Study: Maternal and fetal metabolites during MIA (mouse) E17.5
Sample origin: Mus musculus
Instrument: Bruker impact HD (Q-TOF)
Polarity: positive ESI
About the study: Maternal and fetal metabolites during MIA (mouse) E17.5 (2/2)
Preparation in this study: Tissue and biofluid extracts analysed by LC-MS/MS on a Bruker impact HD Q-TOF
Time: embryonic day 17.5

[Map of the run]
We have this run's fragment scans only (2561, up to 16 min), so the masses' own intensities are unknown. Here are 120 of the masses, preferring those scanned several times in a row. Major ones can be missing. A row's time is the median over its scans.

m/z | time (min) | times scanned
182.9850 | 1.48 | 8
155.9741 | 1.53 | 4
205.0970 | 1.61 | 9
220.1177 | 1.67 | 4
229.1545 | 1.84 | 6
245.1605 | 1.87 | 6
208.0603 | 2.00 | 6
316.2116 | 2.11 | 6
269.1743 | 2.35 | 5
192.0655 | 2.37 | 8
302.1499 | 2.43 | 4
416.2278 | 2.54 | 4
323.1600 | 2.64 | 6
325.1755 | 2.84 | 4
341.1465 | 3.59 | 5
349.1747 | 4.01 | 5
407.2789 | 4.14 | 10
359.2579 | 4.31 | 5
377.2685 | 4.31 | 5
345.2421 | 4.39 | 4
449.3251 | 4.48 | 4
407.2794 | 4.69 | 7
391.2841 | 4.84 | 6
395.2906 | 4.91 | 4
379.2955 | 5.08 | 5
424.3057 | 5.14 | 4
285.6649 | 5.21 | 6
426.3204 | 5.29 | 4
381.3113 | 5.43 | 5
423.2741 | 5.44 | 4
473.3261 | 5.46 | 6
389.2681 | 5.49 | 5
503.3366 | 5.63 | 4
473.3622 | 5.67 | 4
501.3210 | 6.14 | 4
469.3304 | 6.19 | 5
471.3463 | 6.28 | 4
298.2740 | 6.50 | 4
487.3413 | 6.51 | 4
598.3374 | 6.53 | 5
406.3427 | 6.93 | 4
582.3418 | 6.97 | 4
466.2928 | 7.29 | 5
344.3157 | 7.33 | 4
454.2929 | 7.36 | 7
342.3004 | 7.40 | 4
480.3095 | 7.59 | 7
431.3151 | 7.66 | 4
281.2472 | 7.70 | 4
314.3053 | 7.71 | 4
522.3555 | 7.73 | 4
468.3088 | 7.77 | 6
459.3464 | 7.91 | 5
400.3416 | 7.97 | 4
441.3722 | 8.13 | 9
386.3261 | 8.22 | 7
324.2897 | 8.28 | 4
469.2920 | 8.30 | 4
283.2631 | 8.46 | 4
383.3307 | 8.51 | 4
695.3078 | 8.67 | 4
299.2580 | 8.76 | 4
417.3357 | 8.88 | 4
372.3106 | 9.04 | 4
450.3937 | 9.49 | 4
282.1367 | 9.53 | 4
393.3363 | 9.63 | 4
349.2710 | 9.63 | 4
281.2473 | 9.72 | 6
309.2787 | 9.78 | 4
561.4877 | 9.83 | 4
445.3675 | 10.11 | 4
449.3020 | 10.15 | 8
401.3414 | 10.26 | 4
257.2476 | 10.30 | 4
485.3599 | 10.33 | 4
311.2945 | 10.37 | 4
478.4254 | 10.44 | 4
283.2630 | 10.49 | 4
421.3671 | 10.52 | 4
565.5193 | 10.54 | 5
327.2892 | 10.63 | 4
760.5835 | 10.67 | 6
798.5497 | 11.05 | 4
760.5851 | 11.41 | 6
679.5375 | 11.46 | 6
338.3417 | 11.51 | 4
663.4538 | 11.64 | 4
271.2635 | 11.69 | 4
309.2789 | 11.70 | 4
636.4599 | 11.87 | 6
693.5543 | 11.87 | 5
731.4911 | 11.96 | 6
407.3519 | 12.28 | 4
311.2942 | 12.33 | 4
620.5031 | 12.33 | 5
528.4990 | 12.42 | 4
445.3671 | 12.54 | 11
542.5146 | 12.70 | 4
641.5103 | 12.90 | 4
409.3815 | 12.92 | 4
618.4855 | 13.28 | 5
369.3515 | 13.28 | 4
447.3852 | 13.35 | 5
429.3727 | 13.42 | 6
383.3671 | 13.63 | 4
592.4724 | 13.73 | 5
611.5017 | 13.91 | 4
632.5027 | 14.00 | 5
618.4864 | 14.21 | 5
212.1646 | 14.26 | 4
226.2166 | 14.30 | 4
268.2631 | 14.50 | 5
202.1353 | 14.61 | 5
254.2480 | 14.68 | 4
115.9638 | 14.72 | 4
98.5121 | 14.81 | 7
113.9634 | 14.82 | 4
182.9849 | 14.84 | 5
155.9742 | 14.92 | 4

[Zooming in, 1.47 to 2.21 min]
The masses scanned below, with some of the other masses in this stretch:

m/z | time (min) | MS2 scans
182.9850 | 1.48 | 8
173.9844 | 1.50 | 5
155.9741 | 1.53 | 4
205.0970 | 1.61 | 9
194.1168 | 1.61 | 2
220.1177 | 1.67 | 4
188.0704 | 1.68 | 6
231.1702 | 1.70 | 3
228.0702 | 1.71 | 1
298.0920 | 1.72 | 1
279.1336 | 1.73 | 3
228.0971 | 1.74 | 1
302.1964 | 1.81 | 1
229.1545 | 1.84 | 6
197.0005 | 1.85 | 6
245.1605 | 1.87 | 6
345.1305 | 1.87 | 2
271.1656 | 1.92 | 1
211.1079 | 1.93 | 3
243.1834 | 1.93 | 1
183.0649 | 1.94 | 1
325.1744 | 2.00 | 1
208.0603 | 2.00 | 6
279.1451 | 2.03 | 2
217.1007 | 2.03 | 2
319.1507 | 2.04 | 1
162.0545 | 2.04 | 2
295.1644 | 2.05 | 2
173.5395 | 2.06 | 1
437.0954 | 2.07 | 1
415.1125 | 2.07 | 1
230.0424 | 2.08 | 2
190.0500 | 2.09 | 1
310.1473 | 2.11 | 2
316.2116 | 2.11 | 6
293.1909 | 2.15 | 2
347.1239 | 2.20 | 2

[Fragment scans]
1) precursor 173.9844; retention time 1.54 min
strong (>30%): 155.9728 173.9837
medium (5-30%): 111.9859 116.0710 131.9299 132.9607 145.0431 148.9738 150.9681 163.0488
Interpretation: Reads as inorganic or metal-containing ion. A better scan would help confirm this.

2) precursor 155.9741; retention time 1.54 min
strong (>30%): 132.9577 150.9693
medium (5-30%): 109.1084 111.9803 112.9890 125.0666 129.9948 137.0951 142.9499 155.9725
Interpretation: Reads as inorganic or metal-containing ion.

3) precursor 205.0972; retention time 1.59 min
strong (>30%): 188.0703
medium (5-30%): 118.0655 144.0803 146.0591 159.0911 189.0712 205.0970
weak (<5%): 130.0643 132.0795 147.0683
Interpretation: Neutral formula C11H12N2O2 ([M+H]+); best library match Tryptophan, SMILES NC(Cc1c[nH]c2ccccc12)C(=O)O. The spectrum does not separate it from O=C(O)CNCc1c[nH]c2ccccc12.
Annotated peaks:
205.0970 precursor
188.0703 C11H10NO2+
159.0911 C10H11N2+
146.0591 C9H8NO+
144.0803 C10H10N+
118.0655 C8H8N+

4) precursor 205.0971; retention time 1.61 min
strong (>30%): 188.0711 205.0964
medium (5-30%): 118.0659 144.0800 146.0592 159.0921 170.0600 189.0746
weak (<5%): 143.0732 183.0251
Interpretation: Tryptophan, C11H12N2O2, [M+H]+, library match (level 2). SMILES O=C(O)C(N)Cc1c[nH]c2ccccc12 The spectrum does not separate it from O=C(O)CNCc1c[nH]c2ccccc12.
Annotated peaks:
205.0964 precursor
188.0711 C11H10NO2+
170.0600 C11H8NO+
159.0921 C10H11N2+
146.0592 C9H8NO+
144.0800 C10H10N+
118.0659 C8H8N+

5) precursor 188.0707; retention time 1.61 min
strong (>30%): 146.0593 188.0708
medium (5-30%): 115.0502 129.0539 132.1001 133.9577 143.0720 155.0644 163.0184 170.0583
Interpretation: Appears at about the same time as scan 3, and the two masses fit one molecule, C11H12N2O2, as [M+H]+ there and [M+H-NH3]+ here. That would make the ion C11H10NO2+.
Annotated peaks:
188.0708 precursor
146.0593 C9H8NO+
143.0720 C10H9N+•

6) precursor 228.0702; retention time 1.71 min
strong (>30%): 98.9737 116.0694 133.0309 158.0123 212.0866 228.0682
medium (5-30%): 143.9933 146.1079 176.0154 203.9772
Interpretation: No confident formula. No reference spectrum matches.

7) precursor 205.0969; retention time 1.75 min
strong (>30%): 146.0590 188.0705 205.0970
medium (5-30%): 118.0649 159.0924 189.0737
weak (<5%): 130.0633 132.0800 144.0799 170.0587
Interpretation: Putatively Tryptophan (C11H12N2O2, [M+H]+): NC(Cc1c[nH]c2ccccc12)C(=O)O Alternative with the same formula: O=C(O)CNCc1c[nH]c2ccccc12.
Annotated peaks:
205.0970 precursor
188.0705 C11H10NO2+
159.0924 C10H11N2+
146.0590 C9H8NO+
144.0799 C10H10N+
132.0800 C9H10N+
118.0649 C8H8N+

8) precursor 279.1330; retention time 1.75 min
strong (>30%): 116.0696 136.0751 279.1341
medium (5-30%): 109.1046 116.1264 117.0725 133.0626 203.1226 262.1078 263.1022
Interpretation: Ion C14H19N2O4+, likely [M+H]+ of C14H18N2O4; structure open. A better scan would help confirm this.
Annotated peaks:
279.1341 precursor
263.1022 C13H15N2O4+
262.1078 C14H16NO4+
136.0751 C8H10NO+
116.0696 C5H10NO2+

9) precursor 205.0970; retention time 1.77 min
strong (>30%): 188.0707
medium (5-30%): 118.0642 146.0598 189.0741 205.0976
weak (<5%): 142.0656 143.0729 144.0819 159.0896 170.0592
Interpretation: Level 2: Tryptophan | C11H12N2O2 | [M+H]+ | NC(Cc1c[nH]c2ccccc12)C(=O)O The spectrum does not separate it from O=C(O)CNCc1c[nH]c2ccccc12.
Annotated peaks:
205.0976 precursor
188.0707 C11H10NO2+
170.0592 C11H8NO+
146.0598 C9H8NO+
118.0642 C8H8N+

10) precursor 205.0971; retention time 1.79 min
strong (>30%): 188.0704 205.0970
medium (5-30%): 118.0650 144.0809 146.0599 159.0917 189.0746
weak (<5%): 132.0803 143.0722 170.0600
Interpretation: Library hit: Tryptophan; C11H12N2O2; [M+H]+; NC(Cc1c[nH]c2ccccc12)C(=O)O. Ambiguous: O=C(O)CNCc1c[nH]c2ccccc12 fits too.
Annotated peaks:
205.0970 precursor
188.0704 C11H10NO2+
170.0600 C11H8NO+
159.0917 C10H11N2+
146.0599 C9H8NO+
144.0809 C10H10N+
132.0803 C9H10N+
118.0650 C8H8N+

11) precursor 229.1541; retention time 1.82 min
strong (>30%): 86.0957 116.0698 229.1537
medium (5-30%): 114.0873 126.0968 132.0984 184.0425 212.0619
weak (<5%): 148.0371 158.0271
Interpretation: Ion C11H21N2O3+, likely [M+H]+ of C11H20N2O3; structure open.
Structure candidates for C11H20N2O3 [M+H]+, most likely first:
H-Ile-Pro-OH, CCC(C)C(N)C(=O)N1CCCC1C(=O)O (14%)
Leucylproline, CC(C)CC(N)C(=O)N1CCCC1C(=O)O (12%)
something else (74%)
Annotated peaks:
229.1537 precursor
116.0698 C5H10NO2+
86.0957 C5H12N+

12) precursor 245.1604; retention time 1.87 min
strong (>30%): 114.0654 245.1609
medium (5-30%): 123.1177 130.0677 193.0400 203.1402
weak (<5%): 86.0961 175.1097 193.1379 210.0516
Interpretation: Ion formula probably C10H21N4O3+. A better scan would help confirm this.
Annotated peaks:
245.1609 precursor
114.0654 C4H8N3O+
86.0961 C5H12N+

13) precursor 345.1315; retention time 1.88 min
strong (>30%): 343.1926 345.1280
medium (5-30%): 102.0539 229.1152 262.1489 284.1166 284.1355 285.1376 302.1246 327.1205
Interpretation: Losses from the precursor: H2O to 327.1205, HNCO to 302.1246. No confident formula. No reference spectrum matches.

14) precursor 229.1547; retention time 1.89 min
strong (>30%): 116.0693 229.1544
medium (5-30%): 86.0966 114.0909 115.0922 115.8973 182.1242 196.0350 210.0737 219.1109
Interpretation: Composition C11H21N2O3+; not identified further. A better scan would help confirm this.

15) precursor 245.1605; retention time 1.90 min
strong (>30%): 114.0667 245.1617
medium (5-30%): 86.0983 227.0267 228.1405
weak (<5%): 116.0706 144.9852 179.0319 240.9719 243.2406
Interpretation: Ion formula probably C10H21N4O3+. A better scan would help confirm this.
Annotated peaks:
245.1617 precursor
114.0667 C4H8N3O+

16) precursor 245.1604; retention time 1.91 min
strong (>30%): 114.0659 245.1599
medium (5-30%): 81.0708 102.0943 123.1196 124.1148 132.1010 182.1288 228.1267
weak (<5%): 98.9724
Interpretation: Ion formula probably C10H21N4O3+. A better scan would help confirm this.
Annotated peaks:
245.1599 precursor
182.1288 C9H16N3O+
132.1010 C6H14NO2+
114.0659 C4H8N3O+

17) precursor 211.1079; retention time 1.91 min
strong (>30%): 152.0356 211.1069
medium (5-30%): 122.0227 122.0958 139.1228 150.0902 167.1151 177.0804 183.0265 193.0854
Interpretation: Losses from the precursor: C3H9N to 152.0356. Fragments with one fitting formula: 139.1228 C8H15N2+, 122.0958 C8H12N+. No confident formula. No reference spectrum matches.

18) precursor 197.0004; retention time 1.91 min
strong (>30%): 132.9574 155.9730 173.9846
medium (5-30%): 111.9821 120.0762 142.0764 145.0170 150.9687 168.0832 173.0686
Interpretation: Reads as inorganic or metal-containing ion.

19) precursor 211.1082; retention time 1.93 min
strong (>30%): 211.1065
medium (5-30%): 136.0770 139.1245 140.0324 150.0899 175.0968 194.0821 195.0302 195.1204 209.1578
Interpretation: Losses from the precursor: NH3 to 194.0821, C2H5NO2 to 136.0770. No confident formula. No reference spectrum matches.

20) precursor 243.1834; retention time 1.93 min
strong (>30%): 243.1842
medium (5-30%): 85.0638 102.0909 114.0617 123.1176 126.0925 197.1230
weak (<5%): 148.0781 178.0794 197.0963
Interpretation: No confident formula. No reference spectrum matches.

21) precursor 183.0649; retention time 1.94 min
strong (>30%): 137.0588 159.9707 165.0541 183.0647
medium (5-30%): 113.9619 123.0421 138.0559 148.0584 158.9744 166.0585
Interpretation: Ion formula probably C9H11O4+. A better scan would help confirm this.
Structure candidates for C9H10O4 [M+H]+, most likely first:
3,5-Dihydroxyphenylpropionoic acid, O=C(O)CCc1cc(O)cc(O)c1 (32%)
Dihydrocaffeic acid, O=C(O)CCc1ccc(O)c(O)c1 (10%)
something else (58%)
Annotated peaks:
183.0647 precursor
165.0541 C9H9O3+
137.0588 C8H9O2+

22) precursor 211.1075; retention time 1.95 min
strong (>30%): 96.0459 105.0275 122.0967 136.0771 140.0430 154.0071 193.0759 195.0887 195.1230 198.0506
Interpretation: Fragments with one fitting formula: 122.0967 C8H12N+. No confident formula. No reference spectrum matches.

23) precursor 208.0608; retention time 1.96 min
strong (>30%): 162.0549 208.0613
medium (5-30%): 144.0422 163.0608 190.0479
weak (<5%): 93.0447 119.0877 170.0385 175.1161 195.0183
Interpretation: Ion C10H10NO4+, likely [M+H]+ of C10H9NO4; structure open. A better scan would help confirm this.
Structure candidates for C10H9NO4 [M+H]+, most likely first:
2-(7-hydroxy-2-oxo-1,3-dihydroindol-3-yl)acetic acid, O=C(O)CC1C(=O)Nc2c(O)cccc21 (12%)
2-(6-hydroxy-2-oxo-1,3-dihydroindol-3-yl)acetic acid, O=C(O)CC1C(=O)Nc2cc(O)ccc21 (4%)
2-(5-hydroxy-2-oxo-1,3-dihydroindol-3-yl)acetic acid, O=C(O)CC1C(=O)Nc2ccc(O)cc21 (in silico) (3%)
something else (81%)
Annotated peaks:
208.0613 precursor
162.0549 C9H8NO2+

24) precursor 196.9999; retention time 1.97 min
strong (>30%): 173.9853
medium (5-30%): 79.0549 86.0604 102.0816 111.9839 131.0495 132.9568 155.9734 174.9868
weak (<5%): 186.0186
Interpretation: Reads as inorganic or metal-containing ion.

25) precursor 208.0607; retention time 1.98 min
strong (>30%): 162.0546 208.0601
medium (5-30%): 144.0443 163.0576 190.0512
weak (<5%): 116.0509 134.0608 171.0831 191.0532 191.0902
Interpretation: Ion C10H10NO4+, likely [M+H]+ of C10H9NO4; structure open. A better scan would help confirm this.
Annotated peaks:
208.0601 precursor
162.0546 C9H8NO2+
144.0443 C9H6NO+

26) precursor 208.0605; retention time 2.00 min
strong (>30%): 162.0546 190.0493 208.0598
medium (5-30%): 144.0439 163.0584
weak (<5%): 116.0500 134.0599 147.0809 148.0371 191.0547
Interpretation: Ion C10H10NO4+, likely [M+H]+ of C10H9NO4; structure open.
Structure candidates for C10H9NO4 [M+H]+, most likely first:
2-(6-hydroxy-2-oxo-1,3-dihydroindol-3-yl)acetic acid, O=C(O)CC1C(=O)Nc2cc(O)ccc21 (8%)
2-(7-hydroxy-2-oxo-1,3-dihydroindol-3-yl)acetic acid, O=C(O)CC1C(=O)Nc2c(O)cccc21 (7%)
2-(5-hydroxy-2-oxo-1,3-dihydroindol-3-yl)acetic acid, O=C(O)CC1C(=O)Nc2ccc(O)cc21 (in silico) (5%)
something else (80%)
Annotated peaks:
208.0598 precursor
190.0493 C10H8NO3+
162.0546 C9H8NO2+
144.0439 C9H6NO+

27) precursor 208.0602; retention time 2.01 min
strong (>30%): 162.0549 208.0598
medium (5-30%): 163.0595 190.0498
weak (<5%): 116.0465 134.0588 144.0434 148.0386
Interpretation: Composition C10H10NO4+; not identified further.
Annotated peaks:
208.0598 precursor
190.0498 C10H8NO3+
162.0549 C9H8NO2+

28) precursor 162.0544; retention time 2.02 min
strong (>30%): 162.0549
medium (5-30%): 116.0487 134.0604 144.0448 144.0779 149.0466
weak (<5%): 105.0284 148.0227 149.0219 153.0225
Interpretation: Composition C9H8NO2+; not identified further. May be an in-source fragment.
Annotated peaks:
162.0549 precursor
149.0466 C8H7NO2+•
144.0448 C9H6NO+
134.0604 C8H8NO+
116.0487 C8H6N+

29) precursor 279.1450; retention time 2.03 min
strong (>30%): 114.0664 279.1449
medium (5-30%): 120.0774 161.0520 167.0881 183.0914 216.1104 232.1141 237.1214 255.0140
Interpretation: Fragments with one fitting formula: 114.0664 C4H8N3O+. No confident formula. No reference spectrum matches.

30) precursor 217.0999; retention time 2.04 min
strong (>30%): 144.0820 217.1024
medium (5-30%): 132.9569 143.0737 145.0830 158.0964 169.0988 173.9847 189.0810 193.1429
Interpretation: No confident formula. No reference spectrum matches.

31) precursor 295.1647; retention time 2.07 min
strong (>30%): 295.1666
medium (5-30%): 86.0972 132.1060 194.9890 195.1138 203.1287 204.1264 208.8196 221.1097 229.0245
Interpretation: Ion formula probably C15H23N2O4+. A better scan would help confirm this.

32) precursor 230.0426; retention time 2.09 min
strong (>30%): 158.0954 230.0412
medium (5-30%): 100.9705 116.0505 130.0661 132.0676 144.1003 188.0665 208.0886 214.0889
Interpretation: Elutes with scan 23, and the two masses fit one molecule, C10H9NO4, as [M+H]+ there and [M+Na]+ here. That would make the ion C10H9NNaO4+.

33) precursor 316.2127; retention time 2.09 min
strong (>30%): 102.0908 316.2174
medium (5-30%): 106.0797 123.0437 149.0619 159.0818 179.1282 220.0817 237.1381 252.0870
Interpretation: No confident formula. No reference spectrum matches.

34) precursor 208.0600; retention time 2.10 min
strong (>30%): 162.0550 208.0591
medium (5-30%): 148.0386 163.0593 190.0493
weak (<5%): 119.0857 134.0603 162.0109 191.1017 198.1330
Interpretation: Ion C10H10NO4+, likely [M+H]+ of C10H9NO4; structure open. A better scan would help confirm this.
Annotated peaks:
208.0591 precursor
190.0493 C10H8NO3+
162.0550 C9H8NO2+
148.0386 C8H6NO2+

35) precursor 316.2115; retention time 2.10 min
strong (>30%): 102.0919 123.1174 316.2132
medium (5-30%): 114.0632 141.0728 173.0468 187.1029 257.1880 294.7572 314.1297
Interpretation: Ion formula probably C16H30NO5+.

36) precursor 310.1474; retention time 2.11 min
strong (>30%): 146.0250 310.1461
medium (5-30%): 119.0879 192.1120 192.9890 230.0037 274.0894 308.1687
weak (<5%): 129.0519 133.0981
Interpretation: No confident formula. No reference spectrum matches.

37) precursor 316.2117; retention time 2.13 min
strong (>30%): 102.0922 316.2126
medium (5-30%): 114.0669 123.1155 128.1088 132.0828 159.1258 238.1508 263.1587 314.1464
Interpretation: Ion C16H30NO5+, likely [M+H]+ of C16H29NO5; structure open. A better scan would help confirm this.
Structure candidates for C16H29NO5 [M+H]+, most likely first:
COC(=O)CCC(=O)OCCN1C(C)(C)CC(O)CC1(C)C (9%)
CC1(C)CC(OC(=O)CCCC(=O)O)CC(C)(C)N1CCO (in silico) (3%)
something else (88%)
Annotated peaks:
316.2126 precursor
102.0922 C5H12NO+

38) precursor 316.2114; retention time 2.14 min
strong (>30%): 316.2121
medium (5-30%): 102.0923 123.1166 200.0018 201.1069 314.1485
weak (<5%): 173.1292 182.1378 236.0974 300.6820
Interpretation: Ion formula probably C16H30NO5+. A better scan would help confirm this.

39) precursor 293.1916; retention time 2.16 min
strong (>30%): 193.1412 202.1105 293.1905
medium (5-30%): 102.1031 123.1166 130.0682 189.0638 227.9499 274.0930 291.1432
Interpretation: Fragments with one fitting formula: 123.1166 C9H15+. No confident formula. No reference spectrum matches.

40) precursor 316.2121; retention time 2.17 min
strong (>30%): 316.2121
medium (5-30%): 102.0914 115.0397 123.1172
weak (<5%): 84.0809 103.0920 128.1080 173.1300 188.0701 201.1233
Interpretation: Ion formula probably C16H30NO5+.
Structure candidates for C16H29NO5 [M+H]+, most likely first:
COC(=O)CCC(=O)OCCN1C(C)(C)CC(O)CC1(C)C (38%)
something else (62%)
Annotated peaks:
316.2121 precursor
123.1172 C9H15+
115.0397 C5H7O3+
102.0914 C5H12NO+
84.0809 C5H10N+

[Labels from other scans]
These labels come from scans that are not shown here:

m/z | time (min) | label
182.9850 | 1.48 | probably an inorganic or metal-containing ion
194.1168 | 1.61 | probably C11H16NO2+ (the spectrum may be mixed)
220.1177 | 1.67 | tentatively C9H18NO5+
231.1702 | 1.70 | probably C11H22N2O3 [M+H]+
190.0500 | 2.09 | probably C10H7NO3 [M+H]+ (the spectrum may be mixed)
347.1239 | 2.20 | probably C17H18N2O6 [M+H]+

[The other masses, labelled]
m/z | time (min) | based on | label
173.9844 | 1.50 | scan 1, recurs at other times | probably an inorganic or metal-containing ion (perhaps background, or a peak's tail)
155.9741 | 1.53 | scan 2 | probably an inorganic or metal-containing ion
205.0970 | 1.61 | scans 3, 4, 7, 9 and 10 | putatively Tryptophan or an isomer, C11H12N2O2 [M+H]+
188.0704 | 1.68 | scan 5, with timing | probably [M+H-NH3]+ of the molecule that gives 205.0970 (putatively Tryptophan or an isomer)
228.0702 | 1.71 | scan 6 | unknown
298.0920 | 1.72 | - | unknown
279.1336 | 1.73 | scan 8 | probably C14H18N2O4 [M+H]+
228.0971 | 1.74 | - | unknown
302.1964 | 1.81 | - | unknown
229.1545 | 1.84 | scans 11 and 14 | probably C11H20N2O3 [M+H]+
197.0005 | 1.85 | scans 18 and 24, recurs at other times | probably an inorganic or metal-containing ion (perhaps background, or a peak's tail)
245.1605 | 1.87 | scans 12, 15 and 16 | tentatively C10H21N4O3+
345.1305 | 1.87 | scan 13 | unknown
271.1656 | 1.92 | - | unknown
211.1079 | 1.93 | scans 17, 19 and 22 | unknown
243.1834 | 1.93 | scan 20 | unknown
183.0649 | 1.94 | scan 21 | tentatively C9H11O4+
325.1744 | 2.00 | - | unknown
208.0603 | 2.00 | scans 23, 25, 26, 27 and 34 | probably C10H9NO4 [M+H]+
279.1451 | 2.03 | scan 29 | unknown
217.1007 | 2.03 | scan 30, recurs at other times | unknown (perhaps background, or a peak's tail)
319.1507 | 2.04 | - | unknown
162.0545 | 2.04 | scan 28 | C9H8NO2+
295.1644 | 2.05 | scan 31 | tentatively C15H23N2O4+
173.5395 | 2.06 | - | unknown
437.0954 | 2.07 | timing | probably [2M+Na]+ of the molecule that gives 208.0603 (C10H9NO4)
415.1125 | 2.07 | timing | probably [2M+H]+ of the molecule that gives 208.0603 (C10H9NO4)
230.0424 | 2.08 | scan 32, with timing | probably [M+Na]+ of the molecule that gives 208.0603 (C10H9NO4)
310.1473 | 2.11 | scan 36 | unknown
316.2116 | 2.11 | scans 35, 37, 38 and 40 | probably C16H29NO5 [M+H]+
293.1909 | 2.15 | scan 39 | unknown

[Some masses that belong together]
- At 1.61 min, 2 masses probably come from one molecule, putatively Tryptophan or an isomer (C11H12N2O2): 205.0970 [M+H]+ and 188.0704 [M+H-NH3]+.
- At 2.00 min, 4 masses probably come from one molecule, C10H9NO4: 208.0603 [M+H]+, 230.0424 [M+Na]+, 415.1125 [2M+H]+ and 437.0954 [2M+Na]+.